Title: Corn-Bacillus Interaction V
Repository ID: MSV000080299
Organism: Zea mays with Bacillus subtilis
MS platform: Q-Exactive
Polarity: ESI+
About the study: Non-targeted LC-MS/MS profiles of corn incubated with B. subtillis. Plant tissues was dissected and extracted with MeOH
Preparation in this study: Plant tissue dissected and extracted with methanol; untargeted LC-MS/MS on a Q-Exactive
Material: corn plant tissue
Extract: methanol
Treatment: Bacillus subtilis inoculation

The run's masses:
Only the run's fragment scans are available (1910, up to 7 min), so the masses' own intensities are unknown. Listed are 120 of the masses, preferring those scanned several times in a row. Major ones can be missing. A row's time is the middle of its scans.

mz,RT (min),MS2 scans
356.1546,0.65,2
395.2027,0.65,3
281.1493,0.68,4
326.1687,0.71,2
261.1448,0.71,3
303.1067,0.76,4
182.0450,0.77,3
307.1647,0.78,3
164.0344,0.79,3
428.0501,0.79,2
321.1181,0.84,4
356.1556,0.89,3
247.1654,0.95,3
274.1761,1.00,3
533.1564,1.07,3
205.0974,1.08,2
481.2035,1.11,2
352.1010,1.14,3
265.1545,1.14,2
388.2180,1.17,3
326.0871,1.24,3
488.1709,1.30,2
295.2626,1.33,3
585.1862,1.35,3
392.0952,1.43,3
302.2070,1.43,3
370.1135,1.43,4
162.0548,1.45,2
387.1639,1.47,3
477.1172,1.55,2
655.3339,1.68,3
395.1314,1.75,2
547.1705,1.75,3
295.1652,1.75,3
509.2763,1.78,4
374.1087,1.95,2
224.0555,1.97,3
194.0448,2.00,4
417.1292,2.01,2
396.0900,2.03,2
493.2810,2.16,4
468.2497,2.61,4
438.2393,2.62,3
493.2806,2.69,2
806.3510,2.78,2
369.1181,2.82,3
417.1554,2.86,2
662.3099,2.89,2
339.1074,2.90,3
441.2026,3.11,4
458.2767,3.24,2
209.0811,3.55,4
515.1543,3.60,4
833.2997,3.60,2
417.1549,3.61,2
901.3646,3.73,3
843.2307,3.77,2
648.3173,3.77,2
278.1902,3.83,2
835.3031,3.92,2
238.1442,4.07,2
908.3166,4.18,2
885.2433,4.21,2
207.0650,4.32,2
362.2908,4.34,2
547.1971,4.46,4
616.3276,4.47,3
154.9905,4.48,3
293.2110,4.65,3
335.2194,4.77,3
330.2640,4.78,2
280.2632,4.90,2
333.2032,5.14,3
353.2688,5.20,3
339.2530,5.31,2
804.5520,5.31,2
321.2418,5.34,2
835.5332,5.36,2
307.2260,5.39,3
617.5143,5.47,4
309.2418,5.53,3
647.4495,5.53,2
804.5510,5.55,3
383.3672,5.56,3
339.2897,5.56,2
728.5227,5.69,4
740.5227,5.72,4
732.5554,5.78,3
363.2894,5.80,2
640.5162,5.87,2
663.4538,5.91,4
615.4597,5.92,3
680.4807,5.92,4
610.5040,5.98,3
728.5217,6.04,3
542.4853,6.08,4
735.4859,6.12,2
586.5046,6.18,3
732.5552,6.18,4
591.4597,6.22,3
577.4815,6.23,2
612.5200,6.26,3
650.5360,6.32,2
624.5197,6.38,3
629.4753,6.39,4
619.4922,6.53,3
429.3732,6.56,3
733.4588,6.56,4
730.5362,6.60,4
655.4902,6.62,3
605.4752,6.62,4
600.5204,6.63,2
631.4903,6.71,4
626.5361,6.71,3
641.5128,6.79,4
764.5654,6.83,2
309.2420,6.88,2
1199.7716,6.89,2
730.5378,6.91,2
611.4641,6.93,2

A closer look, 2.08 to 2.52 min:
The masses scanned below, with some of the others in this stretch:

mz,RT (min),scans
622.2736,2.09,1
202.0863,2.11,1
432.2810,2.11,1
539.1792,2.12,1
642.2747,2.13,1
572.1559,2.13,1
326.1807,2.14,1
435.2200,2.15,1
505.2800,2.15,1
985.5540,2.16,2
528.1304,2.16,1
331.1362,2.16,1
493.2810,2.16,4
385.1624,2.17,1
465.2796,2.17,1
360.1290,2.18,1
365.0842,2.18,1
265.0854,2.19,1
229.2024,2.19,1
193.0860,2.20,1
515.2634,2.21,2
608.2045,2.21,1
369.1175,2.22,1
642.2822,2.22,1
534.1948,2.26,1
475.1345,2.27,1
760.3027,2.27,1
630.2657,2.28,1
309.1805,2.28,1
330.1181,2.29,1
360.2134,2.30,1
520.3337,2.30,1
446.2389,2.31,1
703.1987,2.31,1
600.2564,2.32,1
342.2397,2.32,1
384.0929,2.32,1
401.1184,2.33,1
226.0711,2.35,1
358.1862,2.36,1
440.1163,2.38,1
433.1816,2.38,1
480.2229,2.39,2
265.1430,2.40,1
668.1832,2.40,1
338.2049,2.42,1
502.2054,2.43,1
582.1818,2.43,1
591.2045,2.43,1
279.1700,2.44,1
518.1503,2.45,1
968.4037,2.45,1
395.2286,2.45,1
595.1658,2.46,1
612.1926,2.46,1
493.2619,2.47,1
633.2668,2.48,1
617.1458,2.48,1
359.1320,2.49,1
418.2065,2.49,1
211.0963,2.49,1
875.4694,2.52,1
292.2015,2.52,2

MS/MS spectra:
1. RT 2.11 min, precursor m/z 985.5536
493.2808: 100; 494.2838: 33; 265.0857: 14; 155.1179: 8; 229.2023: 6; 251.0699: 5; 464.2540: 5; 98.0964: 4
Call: Best ion formula, uncertain: C56H73N8O8+. Estimated probability 0.62.
Peak formulas, by exact mass:
- 98.0964: C6H12N+
- 155.1179: C8H15N2O+
- 229.2023: C11H25N4O+
- 251.0699: C16H11O3+

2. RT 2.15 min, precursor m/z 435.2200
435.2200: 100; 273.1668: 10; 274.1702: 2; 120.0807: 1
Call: Likely formula C18H36O10 ([M+Na]+, ion C18H36NaO10+). This scan alone may not settle the call. Estimated probability 0.91.
Peak formulas, by exact mass:
- 273.1668: C12H26NaO5+
- 435.2200: C18H36NaO10+ precursor

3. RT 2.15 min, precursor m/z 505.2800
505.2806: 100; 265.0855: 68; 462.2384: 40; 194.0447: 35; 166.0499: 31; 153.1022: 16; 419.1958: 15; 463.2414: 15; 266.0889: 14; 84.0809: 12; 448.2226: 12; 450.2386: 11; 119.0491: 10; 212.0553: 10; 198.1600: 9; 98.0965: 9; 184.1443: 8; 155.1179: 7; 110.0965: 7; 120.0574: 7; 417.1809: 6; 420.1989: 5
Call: Best ion formula, uncertain: C29H37N4O4+. Estimated probability 0.59.
Peak formulas, by exact mass:
- 84.0809: C5H10N+
- 98.0965: C6H12N+
- 110.0965: C7H12N+
- 119.0491: C8H7O+
- 120.0574: C8H8O+•
- 153.1022: C8H13N2O+
- 155.1179: C8H15N2O+
- 166.0499: C8H8NO3+
- 184.1443: C9H18N3O+
- 194.0447: C9H8NO4+
- 198.1600: C10H20N3O+
- 212.0553: C7H8N4O4+•
- 265.0855: C17H13O3+
- 417.1809: C25H25N2O4+ loss of C4H12N2
- 419.1958: C25H27N2O4+ loss of C4H10N2
- 448.2226: C26H30N3O4+ loss of C3H7N
- 450.2386: C26H32N3O4+ loss of C3H5N
- 462.2384: C27H32N3O4+ loss of C2H5N
- 505.2806: C29H37N4O4+ precursor

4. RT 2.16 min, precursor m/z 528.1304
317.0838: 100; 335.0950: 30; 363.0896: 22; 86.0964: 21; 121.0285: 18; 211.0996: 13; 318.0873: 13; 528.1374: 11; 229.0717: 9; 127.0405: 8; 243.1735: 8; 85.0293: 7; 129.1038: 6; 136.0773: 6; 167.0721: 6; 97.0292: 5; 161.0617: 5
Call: Fragments with one fitting formula: 97.0292 C5H5O2+, 86.0964 C5H12N+, 85.0293 C4H5O2+. Possible markers: 86.0964 (leucine or isoleucine immonium).

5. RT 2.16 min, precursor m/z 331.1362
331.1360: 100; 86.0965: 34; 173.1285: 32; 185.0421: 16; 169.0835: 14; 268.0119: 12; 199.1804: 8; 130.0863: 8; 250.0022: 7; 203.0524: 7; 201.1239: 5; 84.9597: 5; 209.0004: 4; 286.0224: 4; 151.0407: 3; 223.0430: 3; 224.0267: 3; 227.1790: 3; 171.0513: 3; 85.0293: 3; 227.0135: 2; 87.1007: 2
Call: Losses from the precursor: C6H10O5 to 169.0835. Fragments with one fitting formula: 86.0965 C5H12N+, 85.0293 C4H5O2+. Possible markers: 86.0965 (leucine or isoleucine immonium).

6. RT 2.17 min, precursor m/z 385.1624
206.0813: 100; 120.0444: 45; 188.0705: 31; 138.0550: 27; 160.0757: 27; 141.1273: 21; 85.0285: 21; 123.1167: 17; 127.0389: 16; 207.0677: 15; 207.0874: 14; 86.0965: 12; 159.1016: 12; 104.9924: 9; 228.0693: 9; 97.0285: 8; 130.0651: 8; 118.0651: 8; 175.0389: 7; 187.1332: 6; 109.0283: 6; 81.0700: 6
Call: Likely formula C17H21NO8 ([M+NH4]+, ion C17H25N2O8+). Estimated probability 0.76.
Peak formulas, by exact mass:
- 81.0700: C6H9+
- 85.0285: C4H5O2+
- 86.0965: C5H12N+
- 97.0285: C5H5O2+
- 109.0283: C6H5O2+
- 118.0651: C8H8N+
- 120.0444: C7H6NO+
- 123.1167: C9H15+
- 127.0389: C6H7O3+
- 130.0651: C9H8N+
- 138.0550: C7H8NO2+
- 141.1273: C9H17O+
- 159.1016: C8H15O3+
- 160.0757: C10H10NO+
- 175.0389: C10H7O3+
- 187.1332: C10H19O3+
- 188.0705: C11H10NO2+
- 206.0813: C11H12NO3+
- 207.0677: C14H9NO+•

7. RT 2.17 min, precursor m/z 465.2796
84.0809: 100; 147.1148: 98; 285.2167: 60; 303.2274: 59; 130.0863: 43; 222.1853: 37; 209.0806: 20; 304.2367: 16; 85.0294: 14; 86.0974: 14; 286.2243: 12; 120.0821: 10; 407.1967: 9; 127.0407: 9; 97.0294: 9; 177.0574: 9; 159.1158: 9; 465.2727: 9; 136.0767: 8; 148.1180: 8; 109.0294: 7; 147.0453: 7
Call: Best ion formula, uncertain: C20H38N6NaO5+. This ion alone may not settle the call. Estimated probability 0.71.
Peak formulas, by exact mass:
- 84.0809: C5H10N+
- 85.0294: C4H5O2+
- 86.0974: C5H12N+
- 97.0294: C5H5O2+
- 109.0294: C6H5O2+
- 130.0863: C6H12NO2+
- 136.0767: C8H10NO+
- 159.1158: C12H15+
- 222.1853: C14H24NO+
- 303.2274: C14H28N6Na+

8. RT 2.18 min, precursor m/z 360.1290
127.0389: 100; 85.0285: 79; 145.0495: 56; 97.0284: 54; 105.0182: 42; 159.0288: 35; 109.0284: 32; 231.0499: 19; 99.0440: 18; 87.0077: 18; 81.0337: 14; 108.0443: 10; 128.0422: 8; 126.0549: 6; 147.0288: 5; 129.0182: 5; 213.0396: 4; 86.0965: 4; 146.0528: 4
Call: [M+NH4]+ of C15H18O9; probably O=C(O)CC(=O)OCC1OC(Oc2ccccc2)C(O)C(O)C1O or a near isomer. Estimated probability 0.72.
Peak formulas, by exact mass:
- 81.0337: C5H5O+
- 85.0285: C4H5O2+
- 87.0077: C3H3O3+
- 97.0284: C5H5O2+
- 99.0440: C5H7O2+
- 105.0182: C3H5O4+
- 109.0284: C6H5O2+
- 127.0389: C6H7O3+
- 129.0182: C5H5O4+
- 145.0495: C6H9O4+
- 147.0288: C5H7O5+
- 159.0288: C6H7O5+
- 213.0396: C9H9O6+
- 231.0499: C9H11O7+

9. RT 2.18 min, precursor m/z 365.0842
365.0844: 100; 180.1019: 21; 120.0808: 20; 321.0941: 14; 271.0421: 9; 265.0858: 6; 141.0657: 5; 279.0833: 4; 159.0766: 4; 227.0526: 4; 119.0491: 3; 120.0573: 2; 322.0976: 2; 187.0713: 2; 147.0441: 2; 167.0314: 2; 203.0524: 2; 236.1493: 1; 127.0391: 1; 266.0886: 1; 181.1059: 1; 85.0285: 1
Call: Comes out with scan 8, and together they fit one molecule, C15H18O9, as [M+NH4]+ there and [M+Na]+ here. Without that clue: Losses from the precursor: CO2 to 321.0941, C3H2O3 to 279.0833. Fragments with one fitting formula: 141.0657 C6H9N2O2+, 120.0808 C8H10N+, 85.0285 C4H5O2+. Possible markers: 120.0808 (phenylalanine immonium).

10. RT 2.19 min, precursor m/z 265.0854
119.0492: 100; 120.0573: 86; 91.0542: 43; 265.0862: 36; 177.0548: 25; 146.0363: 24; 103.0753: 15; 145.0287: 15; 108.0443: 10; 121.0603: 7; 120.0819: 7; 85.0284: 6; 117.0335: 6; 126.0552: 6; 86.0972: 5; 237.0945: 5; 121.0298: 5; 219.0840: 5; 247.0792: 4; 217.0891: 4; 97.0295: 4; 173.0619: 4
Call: Best ion formula, uncertain: C17H13O3+. Estimated probability 0.59.
Peak formulas, by exact mass:
- 85.0284: C4H5O2+
- 91.0542: C7H7+
- 97.0295: C5H5O2+
- 117.0335: C8H5O+
- 119.0492: C8H7O+
- 120.0573: C8H8O+•
- 145.0287: C9H5O2+
- 146.0363: C9H6O2+•
- 177.0548: C10H9O3+ loss of C7H4
- 265.0862: C17H13O3+ precursor

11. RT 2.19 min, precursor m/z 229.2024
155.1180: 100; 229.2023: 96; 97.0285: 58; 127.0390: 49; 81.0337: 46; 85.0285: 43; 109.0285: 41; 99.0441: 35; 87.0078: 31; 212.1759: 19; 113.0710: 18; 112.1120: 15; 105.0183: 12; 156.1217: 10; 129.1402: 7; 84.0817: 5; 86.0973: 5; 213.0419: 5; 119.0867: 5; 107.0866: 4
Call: Ion formula C11H25N4O+; adduct and structure open. This scan alone may not settle the call.

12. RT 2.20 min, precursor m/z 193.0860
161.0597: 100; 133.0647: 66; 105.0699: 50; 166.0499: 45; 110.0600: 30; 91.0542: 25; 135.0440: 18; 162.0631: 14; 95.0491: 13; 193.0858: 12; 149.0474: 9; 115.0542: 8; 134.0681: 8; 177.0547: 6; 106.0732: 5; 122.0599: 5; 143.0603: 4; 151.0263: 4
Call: Ion formula C11H13O3+; adduct and structure open. May be an in-source fragment. Estimated probability 1.00.
Peak formulas, by exact mass:
- 91.0542: C7H7+
- 95.0491: C6H7O+ loss of C5H6O2
- 105.0699: C8H9+ loss of C3H4O3
- 115.0542: C9H7+ loss of C2H6O3
- 133.0647: C9H9O+ loss of C2H4O2
- 135.0440: C8H7O2+ loss of C3H6O
- 161.0597: C10H9O2+ loss of CH4O
- 177.0547: C10H9O3+ loss of CH4
- 193.0858: C11H13O3+ precursor

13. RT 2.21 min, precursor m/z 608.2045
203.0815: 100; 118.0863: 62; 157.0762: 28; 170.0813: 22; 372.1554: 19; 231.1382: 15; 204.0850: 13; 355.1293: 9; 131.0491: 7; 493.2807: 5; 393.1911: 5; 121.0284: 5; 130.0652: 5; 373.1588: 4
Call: Fragments with one fitting formula: 157.0762 C10H9N2+, 118.0863 C5H12NO2+.

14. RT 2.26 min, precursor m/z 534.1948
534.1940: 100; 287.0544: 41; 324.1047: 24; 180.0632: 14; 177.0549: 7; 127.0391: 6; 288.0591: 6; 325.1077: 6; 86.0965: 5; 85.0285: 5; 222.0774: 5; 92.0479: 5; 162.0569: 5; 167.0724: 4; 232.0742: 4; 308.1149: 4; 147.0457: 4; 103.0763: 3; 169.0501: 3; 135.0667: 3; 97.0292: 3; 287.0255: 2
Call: Fragments with one fitting formula: 103.0763 C5H11O2+, 97.0292 C5H5O2+, 86.0965 C5H12N+, 85.0285 C4H5O2+.

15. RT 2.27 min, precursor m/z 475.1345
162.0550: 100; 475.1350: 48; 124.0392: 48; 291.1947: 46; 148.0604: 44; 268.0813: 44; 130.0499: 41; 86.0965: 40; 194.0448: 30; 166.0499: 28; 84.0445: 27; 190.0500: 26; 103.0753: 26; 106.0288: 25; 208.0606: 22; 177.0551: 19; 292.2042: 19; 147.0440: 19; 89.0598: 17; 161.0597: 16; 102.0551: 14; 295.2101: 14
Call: Fragments with one fitting formula: 130.0499 C5H8NO3+, 102.0551 C4H8NO2+, 89.0598 C4H9O2+, 86.0965 C5H12N+, 84.0445 C4H6NO+. Possible markers: 89.0598 (polyethylene glycol unit), 86.0965 (leucine or isoleucine immonium), 84.0445 (glutamate or glutamine fragment).

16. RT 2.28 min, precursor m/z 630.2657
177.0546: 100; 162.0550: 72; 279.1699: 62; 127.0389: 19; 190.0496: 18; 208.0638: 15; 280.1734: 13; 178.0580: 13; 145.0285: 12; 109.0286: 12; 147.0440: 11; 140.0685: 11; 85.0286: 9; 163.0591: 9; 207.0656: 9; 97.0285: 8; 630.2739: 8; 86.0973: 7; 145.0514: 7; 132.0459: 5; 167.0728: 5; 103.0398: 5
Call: Fragments with one fitting formula: 86.0973 C5H12N+, 85.0286 C4H5O2+.

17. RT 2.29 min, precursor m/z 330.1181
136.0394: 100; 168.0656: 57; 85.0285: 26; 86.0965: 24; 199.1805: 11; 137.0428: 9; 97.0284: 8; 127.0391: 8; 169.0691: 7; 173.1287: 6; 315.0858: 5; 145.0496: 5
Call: Likely formula C14H19NO8 ([M+H]+, ion C14H20NO8+). Estimated probability 0.99.
Ranked candidates for C14H19NO8 [M+H]+:
- COC(=O)c1cccc(OC2OC(CO)C(O)C(O)C2O)c1N (in silico) (0.15)
- COC(=O)c1cc(N)ccc1OC1OC(CO)C(O)C(O)C1O (0.09)
- not listed (0.76)
Peak formulas, by exact mass:
- 85.0285: C4H5O2+
- 86.0965: C5H12N+
- 97.0284: C5H5O2+
- 127.0391: C6H7O3+
- 136.0394: C7H6NO2+
- 145.0496: C6H9O4+
- 168.0656: C8H10NO3+

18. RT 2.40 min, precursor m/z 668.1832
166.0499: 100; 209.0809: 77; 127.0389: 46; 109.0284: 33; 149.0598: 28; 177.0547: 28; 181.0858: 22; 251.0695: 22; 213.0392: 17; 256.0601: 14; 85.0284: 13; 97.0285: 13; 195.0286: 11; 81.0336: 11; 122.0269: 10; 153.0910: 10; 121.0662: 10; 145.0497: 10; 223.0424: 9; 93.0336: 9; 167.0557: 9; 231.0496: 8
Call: Fragments with one fitting formula: 85.0284 C4H5O2+. Ranked ion formulas (unconfirmed): C29H34NO17+, score 0.47.

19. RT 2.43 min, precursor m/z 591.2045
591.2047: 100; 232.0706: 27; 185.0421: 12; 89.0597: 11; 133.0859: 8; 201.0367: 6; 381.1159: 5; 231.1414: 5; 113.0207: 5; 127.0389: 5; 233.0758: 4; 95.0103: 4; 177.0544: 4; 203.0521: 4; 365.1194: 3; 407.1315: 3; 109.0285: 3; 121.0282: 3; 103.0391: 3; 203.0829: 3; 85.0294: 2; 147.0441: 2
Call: Likely formula C27H36O13 ([M+Na]+, ion C27H36NaO13+). Estimated probability 0.95.
Ranked candidates for C27H36O13 [M+Na]+:
- Citrusin B, COc1cc(C(O)C(CO)Oc2c(OC)cc(C=CCO)cc2OC)ccc1OC1OC(CO)C(O)C(O)C1O (0.06)
- COc1cc(C(O)C(COC2OC(CO)C(O)C(O)C2O)Oc2c(OC)cc(C=CCO)cc2OC)ccc1O (0.05)
- Guaiacylglycerol beta-sinapyl ether 7-O-glucoside, COc1cc(C(OC2OC(CO)C(O)C(O)C2O)C(CO)Oc2c(OC)cc(C=CCO)cc2OC)ccc1O (0.05)
- not listed (0.84)
Peak formulas, by exact mass:
- 85.0294: C4H5O2+
- 89.0597: C4H9O2+
- 95.0103: C3H4NaO2+
- 103.0391: C4H7O3+
- 109.0285: C6H5O2+
- 113.0207: C3H6NaO3+
- 121.0282: C7H5O2+
- 127.0389: C6H7O3+
- 133.0859: C6H13O3+
- 147.0441: C9H7O2+
- 177.0544: C10H9O3+
- 185.0421: C6H10NaO5+
- 201.0367: C6H10NaO6+
- 203.0521: C6H12NaO6+
- 232.0706: C11H13NaO4+•
- 365.1194: C16H22NaO8+
- 591.2047: C27H36NaO13+ precursor

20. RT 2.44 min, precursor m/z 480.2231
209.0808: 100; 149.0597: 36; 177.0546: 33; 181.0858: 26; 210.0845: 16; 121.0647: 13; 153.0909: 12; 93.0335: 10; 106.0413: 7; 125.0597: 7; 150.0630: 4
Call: Likely formula C24H30O9 ([M+NH4]+, ion C24H34NO9+). Estimated probability 0.96.
Peak formulas, by exact mass:
- 93.0335: C6H5O+
- 121.0647: C8H9O+
- 125.0597: C7H9O2+
- 149.0597: C9H9O2+
- 153.0909: C9H13O2+
- 177.0546: C10H9O3+
- 181.0858: C10H13O3+
- 209.0808: C11H13O4+

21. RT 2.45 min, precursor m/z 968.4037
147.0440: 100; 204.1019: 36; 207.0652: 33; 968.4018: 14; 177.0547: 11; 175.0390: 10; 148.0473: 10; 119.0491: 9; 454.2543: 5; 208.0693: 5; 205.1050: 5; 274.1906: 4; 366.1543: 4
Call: Best ion formula, uncertain: C48H62N3O18+. Estimated probability 0.56.
Peak formulas, by exact mass:
- 119.0491: C8H7O+
- 147.0440: C9H7O2+
- 175.0390: C10H7O3+
- 177.0547: C10H9O3+
- 204.1019: C12H14NO2+
- 207.0652: C11H11O4+
- 274.1906: C16H24N3O+
- 366.1543: C18H24NO7+
- 968.4018: C48H62N3O18+ precursor

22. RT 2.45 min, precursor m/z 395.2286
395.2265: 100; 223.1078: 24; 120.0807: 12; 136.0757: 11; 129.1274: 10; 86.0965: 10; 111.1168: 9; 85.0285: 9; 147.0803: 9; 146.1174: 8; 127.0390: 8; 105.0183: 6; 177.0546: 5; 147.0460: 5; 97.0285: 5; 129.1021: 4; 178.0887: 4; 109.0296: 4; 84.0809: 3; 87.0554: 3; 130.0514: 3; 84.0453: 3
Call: Fragments with one fitting formula: 120.0807 C8H10N+, 111.1168 C8H15+, 105.0183 C3H5O4+, 87.0554 C3H7N2O+, 86.0965 C5H12N+, 85.0285 C4H5O2+, 84.0809 C5H10N+, 84.0453 C4H6NO+. Possible markers: 120.0807 (phenylalanine immonium), 86.0965 (leucine or isoleucine immonium). Ranked ion formulas (unconfirmed): C19H31N4O5+, score 0.22.

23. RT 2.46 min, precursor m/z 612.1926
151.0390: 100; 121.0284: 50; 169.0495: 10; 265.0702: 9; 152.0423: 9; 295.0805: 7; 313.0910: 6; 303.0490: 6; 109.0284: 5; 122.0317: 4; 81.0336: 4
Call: [M+NH4]+ of C27H30O15; probably COc1cc2ccc1OC1OC(COC(=O)c3ccc(cc3)OC3OC(COC2=O)C(O)C(O)C3O)C(O)C(O)C1O or a near isomer. Estimated probability 0.72. Likely class: Tannins.
Peak formulas, by exact mass:
- 81.0336: C5H5O+
- 109.0284: C6H5O2+
- 121.0284: C7H5O2+
- 151.0390: C8H7O3+
- 169.0495: C8H9O4+
- 265.0702: C13H13O6+
- 295.0805: C14H15O7+
- 303.0490: C15H11O7+
- 313.0910: C14H17O8+

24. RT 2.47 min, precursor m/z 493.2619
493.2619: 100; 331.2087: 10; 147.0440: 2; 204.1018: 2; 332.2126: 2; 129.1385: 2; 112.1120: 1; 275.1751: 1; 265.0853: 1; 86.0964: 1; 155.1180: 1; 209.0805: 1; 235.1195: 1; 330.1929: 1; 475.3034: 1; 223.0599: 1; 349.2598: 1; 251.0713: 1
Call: Best ion formula, uncertain: C21H42NaO11+. This scan alone may not settle the call. Estimated probability 0.72.
Peak formulas, by exact mass:
- 147.0440: C9H7O2+
- 209.0805: C11H13O4+
- 223.0599: C11H11O5+
- 331.2087: C15H32NaO6+
- 349.2598: C18H37O6+
- 493.2619: C21H42NaO11+ precursor

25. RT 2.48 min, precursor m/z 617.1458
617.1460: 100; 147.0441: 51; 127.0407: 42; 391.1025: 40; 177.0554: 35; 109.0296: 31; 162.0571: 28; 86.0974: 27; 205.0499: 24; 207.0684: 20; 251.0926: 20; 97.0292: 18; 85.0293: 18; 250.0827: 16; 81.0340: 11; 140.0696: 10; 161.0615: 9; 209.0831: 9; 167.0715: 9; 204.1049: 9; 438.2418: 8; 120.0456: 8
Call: Elutes with scan 23, and the two masses fit one molecule, C27H30O15, as [M+NH4]+ there and [M+Na]+ here. From this scan alone: Fragments with one fitting formula: 97.0292 C5H5O2+, 86.0974 C5H12N+, 85.0293 C4H5O2+, 81.0340 C5H5O+. Possible markers: 86.0974 (leucine or isoleucine immonium).

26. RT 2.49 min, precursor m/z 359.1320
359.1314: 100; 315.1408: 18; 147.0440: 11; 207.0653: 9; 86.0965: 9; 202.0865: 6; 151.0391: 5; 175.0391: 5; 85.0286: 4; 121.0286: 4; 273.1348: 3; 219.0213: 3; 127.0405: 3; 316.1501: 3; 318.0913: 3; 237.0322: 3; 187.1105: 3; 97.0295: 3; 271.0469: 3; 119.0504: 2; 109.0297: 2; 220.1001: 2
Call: Losses from the precursor: CO2 to 315.1408. Fragments with one fitting formula: 97.0295 C5H5O2+, 86.0965 C5H12N+, 85.0286 C4H5O2+. Possible markers: 86.0965 (leucine or isoleucine immonium).

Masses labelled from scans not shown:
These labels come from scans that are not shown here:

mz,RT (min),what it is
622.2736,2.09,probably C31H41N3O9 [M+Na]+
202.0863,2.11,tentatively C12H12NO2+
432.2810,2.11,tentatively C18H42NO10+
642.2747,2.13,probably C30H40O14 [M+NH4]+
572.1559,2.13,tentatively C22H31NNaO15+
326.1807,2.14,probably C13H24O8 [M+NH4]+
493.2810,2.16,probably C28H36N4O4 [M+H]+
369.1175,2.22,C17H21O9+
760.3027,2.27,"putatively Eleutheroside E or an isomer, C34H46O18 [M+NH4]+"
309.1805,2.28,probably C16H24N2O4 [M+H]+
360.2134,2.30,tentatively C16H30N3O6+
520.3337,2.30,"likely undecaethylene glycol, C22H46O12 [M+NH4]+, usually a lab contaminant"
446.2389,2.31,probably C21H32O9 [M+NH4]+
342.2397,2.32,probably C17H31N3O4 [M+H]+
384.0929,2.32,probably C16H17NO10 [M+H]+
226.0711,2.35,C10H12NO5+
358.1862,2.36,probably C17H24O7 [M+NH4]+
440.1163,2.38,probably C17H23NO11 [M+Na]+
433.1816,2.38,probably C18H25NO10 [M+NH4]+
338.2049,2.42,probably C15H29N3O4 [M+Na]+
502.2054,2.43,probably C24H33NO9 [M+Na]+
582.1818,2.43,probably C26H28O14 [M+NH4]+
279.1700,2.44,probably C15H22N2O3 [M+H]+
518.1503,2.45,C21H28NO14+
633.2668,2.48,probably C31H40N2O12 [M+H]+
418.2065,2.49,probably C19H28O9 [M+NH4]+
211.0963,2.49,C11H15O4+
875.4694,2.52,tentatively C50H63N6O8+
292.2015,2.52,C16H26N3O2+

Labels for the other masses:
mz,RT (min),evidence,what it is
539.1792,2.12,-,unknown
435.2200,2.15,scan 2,probably C18H36O10 [M+Na]+
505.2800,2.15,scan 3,tentatively C29H37N4O4+
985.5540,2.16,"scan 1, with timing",probably [2M+H]+ of the molecule that gives 493.2810 (C28H36N4O4)
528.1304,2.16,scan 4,unknown
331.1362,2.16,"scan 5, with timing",probably [M+Na]+ of the molecule that gives 326.1807 (C13H24O8)
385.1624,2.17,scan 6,probably C17H21NO8 [M+NH4]+
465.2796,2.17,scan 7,tentatively C20H38N6NaO5+
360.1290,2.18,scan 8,"likely O=C(O)CC(=O)OCC1OC(Oc2ccccc2)C(O)C(O)C1O or an isomer, C15H18O9 [M+NH4]+"
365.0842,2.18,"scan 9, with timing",probably [M+Na]+ of the molecule that gives 360.1290 (likely O=C(O)CC(=O)OCC1OC(Oc2ccccc2)C(O)C(O)C1O or an isomer)
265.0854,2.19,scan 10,tentatively C17H13O3+
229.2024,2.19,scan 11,probably C11H25N4O+
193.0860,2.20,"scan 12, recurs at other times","C11H13O3+ (perhaps background, or a peak's tail)"
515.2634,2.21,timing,probably [M+Na]+ of the molecule that gives 493.2810 (C28H36N4O4)
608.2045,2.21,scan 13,unknown
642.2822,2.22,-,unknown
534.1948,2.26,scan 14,unknown
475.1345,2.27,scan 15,unknown
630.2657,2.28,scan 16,unknown
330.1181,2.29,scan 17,probably C14H19NO8 [M+H]+
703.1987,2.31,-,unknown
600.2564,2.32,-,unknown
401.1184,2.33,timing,probably [M+NH4]+ of the molecule that gives 384.0929 (C16H17NO10)
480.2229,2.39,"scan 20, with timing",probably [M+H]+ of the molecule that gives 502.2054 (C24H33NO9)
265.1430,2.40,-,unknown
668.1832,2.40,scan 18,unknown
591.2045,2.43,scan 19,probably C27H36O13 [M+Na]+
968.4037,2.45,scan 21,tentatively C48H62N3O18+
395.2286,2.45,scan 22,unknown
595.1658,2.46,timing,probably [M+H]+ of the molecule that gives 612.1926 (C27H30O15)
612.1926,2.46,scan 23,"likely COc1cc2ccc1OC1OC(COC(=O)c3ccc(cc3)OC3OC(COC2=O)C(O)C(O)C3O)C(O)C(O)C1O or an isomer, C27H30O15 [M+NH4]+"
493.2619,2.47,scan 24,tentatively C21H42NaO11+
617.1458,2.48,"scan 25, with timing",probably [M+Na]+ of the molecule that gives 612.1926 (C27H30O15)
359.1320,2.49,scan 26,unknown

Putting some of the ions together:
- At 2.14 min, 2 masses probably come from one molecule, C13H24O8: 326.1807 [M+NH4]+ and 331.1362 [M+Na]+.
- At 2.16 min, 3 masses probably come from one molecule, C28H36N4O4: 493.2810 [M+H]+, 515.2634 [M+Na]+ and 985.5540 [2M+H]+.
- At 2.18 min, 2 masses probably come from one molecule, likely O=C(O)CC(=O)OCC1OC(Oc2ccccc2)C(O)C(O)C1O or an isomer (C15H18O9): 360.1290 [M+NH4]+ and 365.0842 [M+Na]+.
- At 2.32 min, 2 masses probably come from one molecule, C16H17NO10: 384.0929 [M+H]+ and 401.1184 [M+NH4]+.
- At 2.43 min, 2 masses probably come from one molecule, C24H33NO9: 502.2054 [M+Na]+ and 480.2229 [M+H]+.
- At 2.46 min, 3 masses probably come from one molecule, likely COc1cc2ccc1OC1OC(COC(=O)c3ccc(cc3)OC3OC(COC2=O)C(O)C(O)C3O)C(O)C(O)C1O or an isomer (C27H30O15): 612.1926 [M+NH4]+, 595.1658 [M+H]+ and 617.1458 [M+Na]+.